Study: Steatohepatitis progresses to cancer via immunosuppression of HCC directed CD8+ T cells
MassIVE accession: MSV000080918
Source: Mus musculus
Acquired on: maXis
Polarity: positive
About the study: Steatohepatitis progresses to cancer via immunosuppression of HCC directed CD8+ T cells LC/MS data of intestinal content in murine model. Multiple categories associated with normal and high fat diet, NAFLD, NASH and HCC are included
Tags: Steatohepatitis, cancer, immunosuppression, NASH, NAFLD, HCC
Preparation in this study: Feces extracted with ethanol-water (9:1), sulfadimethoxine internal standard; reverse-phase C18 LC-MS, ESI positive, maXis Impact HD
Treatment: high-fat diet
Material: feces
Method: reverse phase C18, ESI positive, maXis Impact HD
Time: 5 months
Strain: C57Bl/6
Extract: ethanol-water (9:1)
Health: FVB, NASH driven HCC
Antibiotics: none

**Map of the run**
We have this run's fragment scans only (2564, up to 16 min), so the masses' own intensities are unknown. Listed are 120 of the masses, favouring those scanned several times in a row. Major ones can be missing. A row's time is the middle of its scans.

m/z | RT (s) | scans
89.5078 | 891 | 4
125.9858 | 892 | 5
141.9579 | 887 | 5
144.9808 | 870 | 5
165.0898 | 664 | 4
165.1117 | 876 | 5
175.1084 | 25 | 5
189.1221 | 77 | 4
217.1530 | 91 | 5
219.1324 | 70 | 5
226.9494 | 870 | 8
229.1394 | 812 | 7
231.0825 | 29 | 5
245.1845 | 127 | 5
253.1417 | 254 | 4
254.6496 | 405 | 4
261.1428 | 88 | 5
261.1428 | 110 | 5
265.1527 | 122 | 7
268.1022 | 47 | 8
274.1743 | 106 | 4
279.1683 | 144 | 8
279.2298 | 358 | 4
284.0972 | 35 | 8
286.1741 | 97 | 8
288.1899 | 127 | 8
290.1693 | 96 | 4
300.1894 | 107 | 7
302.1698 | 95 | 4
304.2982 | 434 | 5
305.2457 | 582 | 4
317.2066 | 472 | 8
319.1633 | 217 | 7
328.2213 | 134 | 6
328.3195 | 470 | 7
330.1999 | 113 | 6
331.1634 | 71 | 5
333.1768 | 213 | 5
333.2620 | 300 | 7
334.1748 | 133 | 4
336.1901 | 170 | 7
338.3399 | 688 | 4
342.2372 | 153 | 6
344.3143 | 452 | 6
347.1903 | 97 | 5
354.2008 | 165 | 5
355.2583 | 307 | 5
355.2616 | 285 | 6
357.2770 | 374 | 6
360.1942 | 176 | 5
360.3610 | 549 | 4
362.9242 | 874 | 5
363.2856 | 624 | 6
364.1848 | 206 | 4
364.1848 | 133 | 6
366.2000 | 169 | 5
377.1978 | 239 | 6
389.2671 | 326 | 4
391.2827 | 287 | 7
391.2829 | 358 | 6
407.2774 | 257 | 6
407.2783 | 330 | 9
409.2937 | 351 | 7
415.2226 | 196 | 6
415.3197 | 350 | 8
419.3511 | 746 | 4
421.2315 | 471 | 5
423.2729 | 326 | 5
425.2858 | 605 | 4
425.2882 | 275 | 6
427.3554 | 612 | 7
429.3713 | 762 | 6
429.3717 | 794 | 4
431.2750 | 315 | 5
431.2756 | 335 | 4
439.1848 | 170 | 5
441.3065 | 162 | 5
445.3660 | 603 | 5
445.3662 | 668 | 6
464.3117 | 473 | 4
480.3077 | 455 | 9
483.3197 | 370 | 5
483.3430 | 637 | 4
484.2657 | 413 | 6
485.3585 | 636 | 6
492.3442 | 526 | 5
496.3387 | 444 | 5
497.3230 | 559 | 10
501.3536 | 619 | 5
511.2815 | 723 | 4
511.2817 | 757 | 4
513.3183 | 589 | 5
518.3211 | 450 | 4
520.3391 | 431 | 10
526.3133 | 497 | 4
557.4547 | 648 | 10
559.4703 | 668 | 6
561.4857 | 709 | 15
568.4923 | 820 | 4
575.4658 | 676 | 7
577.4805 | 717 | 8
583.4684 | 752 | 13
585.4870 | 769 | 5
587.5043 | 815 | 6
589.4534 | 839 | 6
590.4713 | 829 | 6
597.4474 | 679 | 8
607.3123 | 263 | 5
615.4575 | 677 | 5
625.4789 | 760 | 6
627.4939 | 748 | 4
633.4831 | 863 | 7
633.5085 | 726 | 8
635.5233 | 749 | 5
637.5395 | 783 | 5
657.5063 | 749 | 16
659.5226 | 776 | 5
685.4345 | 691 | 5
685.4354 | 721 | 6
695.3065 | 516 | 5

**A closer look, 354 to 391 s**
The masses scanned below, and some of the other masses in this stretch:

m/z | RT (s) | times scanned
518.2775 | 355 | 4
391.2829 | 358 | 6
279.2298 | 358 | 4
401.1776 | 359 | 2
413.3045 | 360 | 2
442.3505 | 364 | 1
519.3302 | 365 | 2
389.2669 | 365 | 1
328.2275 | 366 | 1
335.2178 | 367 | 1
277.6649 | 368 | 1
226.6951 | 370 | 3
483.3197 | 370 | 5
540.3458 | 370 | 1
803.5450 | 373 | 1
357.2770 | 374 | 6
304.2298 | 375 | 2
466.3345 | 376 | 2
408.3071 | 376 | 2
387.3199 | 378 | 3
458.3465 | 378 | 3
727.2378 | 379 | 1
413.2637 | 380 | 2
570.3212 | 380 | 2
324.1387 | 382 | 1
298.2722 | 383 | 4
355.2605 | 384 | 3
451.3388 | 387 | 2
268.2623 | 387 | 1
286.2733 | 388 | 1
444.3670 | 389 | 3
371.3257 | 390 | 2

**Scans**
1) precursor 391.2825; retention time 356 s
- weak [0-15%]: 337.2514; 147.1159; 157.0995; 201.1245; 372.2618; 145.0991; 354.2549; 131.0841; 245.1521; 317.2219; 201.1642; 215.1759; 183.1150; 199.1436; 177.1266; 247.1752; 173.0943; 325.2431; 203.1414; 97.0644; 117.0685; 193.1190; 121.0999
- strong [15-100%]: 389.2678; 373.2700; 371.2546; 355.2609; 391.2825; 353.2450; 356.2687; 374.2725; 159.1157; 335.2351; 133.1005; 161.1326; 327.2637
Composition C24H39O4+; not identified further. Confidence 1.00.
Peak assignments: 391.2825 precursor; 373.2700 C24H37O3+; 355.2609 C24H35O2+; 337.2514 C24H33O+; 327.2637 C23H35O+; 245.1521 C16H21O2+; 203.1414 C14H19O+; 201.1642 C15H21+; 201.1245 C14H17O+; 183.1150 C14H15+; 177.1266 C12H17O+; 173.0943 C12H13O+; 161.1326 C12H17+; 159.1157 C12H15+; 157.0995 C12H13+; 147.1159 C11H15+; 145.0991 C11H13+; 133.1005 C10H13+; 131.0841 C10H11+; 121.0999 C9H13+; 117.0685 C9H9+; 97.0644 C6H9O+

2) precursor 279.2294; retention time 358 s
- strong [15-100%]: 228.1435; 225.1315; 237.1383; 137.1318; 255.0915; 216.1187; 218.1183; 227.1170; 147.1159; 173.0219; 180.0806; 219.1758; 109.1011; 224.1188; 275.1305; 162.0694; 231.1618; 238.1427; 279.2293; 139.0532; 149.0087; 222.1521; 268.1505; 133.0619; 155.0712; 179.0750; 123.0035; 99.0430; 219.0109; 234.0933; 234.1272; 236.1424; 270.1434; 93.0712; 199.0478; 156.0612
Tentative composition C18H31O2+. This scan alone may not settle the call. Much of the strong signal is not assigned to this ion.

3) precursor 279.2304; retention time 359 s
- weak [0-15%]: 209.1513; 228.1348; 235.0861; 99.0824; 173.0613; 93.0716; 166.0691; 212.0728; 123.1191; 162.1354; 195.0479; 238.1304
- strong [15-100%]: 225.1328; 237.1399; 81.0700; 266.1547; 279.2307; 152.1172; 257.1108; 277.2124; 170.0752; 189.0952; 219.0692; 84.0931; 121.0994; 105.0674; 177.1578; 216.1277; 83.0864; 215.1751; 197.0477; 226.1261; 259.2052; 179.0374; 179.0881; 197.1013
Composition C18H31O2+; not identified further. This scan alone may not settle the call. Much of the strong signal is not assigned to this ion.

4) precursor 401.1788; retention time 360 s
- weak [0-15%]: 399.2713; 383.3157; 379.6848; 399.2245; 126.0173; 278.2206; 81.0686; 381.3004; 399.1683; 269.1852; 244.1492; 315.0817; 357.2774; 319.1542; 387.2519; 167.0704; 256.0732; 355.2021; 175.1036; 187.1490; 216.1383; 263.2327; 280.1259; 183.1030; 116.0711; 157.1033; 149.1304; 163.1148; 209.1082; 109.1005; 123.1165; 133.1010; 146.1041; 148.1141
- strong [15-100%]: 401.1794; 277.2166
Fragments with one fitting formula: 133.1010 C10H13+, 123.1165 C9H15+, 116.0711 C5H10NO2+, 109.1005 C8H13+. No formula scored well. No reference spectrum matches.

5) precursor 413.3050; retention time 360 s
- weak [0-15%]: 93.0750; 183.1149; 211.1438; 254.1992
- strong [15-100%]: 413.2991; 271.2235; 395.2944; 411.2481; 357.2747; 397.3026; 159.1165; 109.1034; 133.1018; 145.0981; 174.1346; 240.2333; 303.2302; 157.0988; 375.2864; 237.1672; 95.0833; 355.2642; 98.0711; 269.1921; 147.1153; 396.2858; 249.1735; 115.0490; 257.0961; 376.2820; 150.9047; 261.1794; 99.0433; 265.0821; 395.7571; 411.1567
Tentative composition C27H41O3+.

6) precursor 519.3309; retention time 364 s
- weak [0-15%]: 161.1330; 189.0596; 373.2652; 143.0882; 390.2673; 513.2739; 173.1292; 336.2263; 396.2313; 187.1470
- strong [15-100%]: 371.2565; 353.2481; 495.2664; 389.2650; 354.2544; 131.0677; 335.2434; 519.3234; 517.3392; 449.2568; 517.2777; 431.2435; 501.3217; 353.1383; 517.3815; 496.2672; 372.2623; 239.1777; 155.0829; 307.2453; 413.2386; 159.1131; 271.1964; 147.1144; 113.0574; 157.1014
Composition C30H47O7+; not identified further.

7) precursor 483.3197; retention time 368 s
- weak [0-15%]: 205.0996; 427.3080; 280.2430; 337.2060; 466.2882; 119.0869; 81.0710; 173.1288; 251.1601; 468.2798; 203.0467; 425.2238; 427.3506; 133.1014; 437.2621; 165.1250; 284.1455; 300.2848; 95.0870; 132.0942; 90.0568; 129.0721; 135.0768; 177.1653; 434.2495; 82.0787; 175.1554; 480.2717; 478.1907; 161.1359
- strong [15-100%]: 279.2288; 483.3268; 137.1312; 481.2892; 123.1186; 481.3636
Mass differences fit C8H13NO5 to 280.2430. Fragments with one fitting formula: 133.1014 C10H13+. No formula scored well. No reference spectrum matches.

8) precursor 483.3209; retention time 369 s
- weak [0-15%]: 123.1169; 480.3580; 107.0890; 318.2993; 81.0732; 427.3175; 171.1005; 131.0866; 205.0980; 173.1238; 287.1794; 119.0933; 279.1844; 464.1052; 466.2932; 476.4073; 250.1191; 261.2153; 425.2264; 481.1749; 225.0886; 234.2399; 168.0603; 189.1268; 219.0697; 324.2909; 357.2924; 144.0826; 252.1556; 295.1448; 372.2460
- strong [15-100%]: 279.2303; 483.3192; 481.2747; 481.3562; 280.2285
Tentative composition C29H43N2O4+.

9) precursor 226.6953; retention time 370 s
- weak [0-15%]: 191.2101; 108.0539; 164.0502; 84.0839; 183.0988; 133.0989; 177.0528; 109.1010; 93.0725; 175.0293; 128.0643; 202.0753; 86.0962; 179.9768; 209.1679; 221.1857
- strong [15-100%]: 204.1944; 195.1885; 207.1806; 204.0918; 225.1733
No formula scored well. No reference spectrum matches.

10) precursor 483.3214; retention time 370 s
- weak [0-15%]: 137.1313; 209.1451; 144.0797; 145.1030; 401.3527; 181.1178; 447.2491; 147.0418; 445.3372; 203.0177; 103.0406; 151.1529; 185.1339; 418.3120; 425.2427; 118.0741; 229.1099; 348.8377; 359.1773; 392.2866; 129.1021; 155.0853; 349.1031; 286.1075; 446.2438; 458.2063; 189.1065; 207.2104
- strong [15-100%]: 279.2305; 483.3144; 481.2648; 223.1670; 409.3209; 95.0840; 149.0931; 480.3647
Mass differences fit C2H2O3 to 409.3209. Fragments with one fitting formula: 155.0853 C12H11+. No formula scored well. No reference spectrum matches.

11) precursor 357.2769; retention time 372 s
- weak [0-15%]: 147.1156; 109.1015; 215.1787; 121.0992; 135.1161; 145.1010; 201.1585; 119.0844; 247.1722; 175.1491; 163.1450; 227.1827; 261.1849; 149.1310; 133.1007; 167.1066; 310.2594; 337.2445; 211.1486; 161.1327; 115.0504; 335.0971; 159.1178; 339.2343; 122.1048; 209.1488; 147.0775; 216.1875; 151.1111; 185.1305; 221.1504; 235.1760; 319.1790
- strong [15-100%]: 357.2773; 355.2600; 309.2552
Composition C24H37O2+; not identified further. Confidence 0.95.
Peak assignments: 357.2773 precursor; 309.2552 C23H33+; 261.1849 C17H25O2+; 221.1504 C14H21O2+; 215.1787 C16H23+; 211.1486 C16H19+; 185.1305 C14H17+; 167.1066 C10H15O2+; 161.1327 C12H17+; 151.1111 C10H15O+; 149.1310 C11H17+; 147.1156 C11H15+; 145.1010 C11H13+; 135.1161 C10H15+; 133.1007 C10H13+; 121.0992 C9H13+; 119.0844 C9H11+; 109.1015 C8H13+

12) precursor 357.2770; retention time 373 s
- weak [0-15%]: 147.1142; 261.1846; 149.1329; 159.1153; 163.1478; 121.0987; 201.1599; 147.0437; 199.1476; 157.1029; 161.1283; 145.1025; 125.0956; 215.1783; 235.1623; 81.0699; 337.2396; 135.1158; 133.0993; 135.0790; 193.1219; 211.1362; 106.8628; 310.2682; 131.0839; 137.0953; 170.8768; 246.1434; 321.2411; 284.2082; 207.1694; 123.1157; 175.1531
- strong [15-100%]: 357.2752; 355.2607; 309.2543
Composition C24H37O2+; not identified further. This scan alone may not settle the call.

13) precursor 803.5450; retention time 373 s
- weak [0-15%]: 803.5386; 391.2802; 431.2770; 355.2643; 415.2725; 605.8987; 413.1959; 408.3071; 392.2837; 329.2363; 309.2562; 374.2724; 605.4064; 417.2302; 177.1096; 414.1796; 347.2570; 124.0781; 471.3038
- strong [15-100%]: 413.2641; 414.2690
Composition C48H76NaO8+; not identified further. Confidence 1.00. Likely class: Steroids and steroid derivatives.

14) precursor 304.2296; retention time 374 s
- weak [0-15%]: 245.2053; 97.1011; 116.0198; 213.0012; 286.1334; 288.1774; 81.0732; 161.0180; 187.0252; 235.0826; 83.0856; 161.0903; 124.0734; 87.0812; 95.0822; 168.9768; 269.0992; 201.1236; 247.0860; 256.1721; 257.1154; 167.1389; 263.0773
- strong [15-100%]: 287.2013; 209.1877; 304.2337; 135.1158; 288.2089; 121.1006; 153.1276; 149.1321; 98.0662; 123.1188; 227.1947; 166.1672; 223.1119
Mass differences fit NH3 to 287.2013. Fragments with one fitting formula: 153.1276 C10H17O+, 97.1011 C7H13+, 87.0812 C5H11O+, 83.0856 C6H11+. Candidate ion formulas, none certain: C16H34NO2S+, score 0.30. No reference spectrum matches.

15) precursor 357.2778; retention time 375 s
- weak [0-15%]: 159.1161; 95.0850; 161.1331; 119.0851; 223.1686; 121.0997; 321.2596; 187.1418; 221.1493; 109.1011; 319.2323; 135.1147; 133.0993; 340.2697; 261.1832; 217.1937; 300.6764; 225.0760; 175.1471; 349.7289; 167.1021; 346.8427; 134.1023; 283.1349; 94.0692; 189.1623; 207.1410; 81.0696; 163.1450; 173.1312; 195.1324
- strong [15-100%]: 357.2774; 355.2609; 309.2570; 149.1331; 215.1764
Tentative composition C24H37O2+.

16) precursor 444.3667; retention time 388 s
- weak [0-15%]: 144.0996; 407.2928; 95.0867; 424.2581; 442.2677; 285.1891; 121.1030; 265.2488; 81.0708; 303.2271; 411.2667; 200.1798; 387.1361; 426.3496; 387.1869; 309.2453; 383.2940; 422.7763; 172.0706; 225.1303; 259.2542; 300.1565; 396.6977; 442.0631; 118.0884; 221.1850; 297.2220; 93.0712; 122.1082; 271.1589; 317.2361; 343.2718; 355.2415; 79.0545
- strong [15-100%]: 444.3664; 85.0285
acylcarnitine; CAR 18:0;O; C25H49NO5; [M+H]+. Only the carbons, unsaturation and extra oxygens of the chain are known.
Peak assignments: 444.3664 precursor; 265.2488 C18H33O+; 85.0285 C4H5O2+; 81.0708 C6H9+; 79.0545 C6H7+

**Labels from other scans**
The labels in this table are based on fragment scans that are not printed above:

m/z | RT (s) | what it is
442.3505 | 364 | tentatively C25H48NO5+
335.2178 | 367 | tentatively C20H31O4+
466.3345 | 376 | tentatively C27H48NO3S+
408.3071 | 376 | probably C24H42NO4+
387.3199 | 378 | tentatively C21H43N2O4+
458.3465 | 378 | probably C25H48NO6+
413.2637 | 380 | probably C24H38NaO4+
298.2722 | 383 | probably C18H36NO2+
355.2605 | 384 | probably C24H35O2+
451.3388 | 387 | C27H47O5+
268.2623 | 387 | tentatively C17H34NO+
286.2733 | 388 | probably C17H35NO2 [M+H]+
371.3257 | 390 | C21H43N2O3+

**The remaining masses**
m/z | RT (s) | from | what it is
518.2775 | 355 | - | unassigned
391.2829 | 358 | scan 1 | C24H39O4+
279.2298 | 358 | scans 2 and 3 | tentatively C18H31O2+ (the spectrum may be mixed)
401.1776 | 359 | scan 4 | unassigned
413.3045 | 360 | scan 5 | tentatively C27H41O3+
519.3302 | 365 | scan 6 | probably C30H47O7+
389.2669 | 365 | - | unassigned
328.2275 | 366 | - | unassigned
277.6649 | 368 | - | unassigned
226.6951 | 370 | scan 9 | unassigned
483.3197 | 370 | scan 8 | tentatively C29H43N2O4+
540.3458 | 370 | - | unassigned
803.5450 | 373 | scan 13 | C48H76NaO8+
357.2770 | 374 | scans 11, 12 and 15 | C24H37O2+
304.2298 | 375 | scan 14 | unassigned
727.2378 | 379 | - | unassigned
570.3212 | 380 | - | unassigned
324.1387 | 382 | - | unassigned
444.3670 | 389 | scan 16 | CAR 18:0;O, C25H49NO5 [M+H]+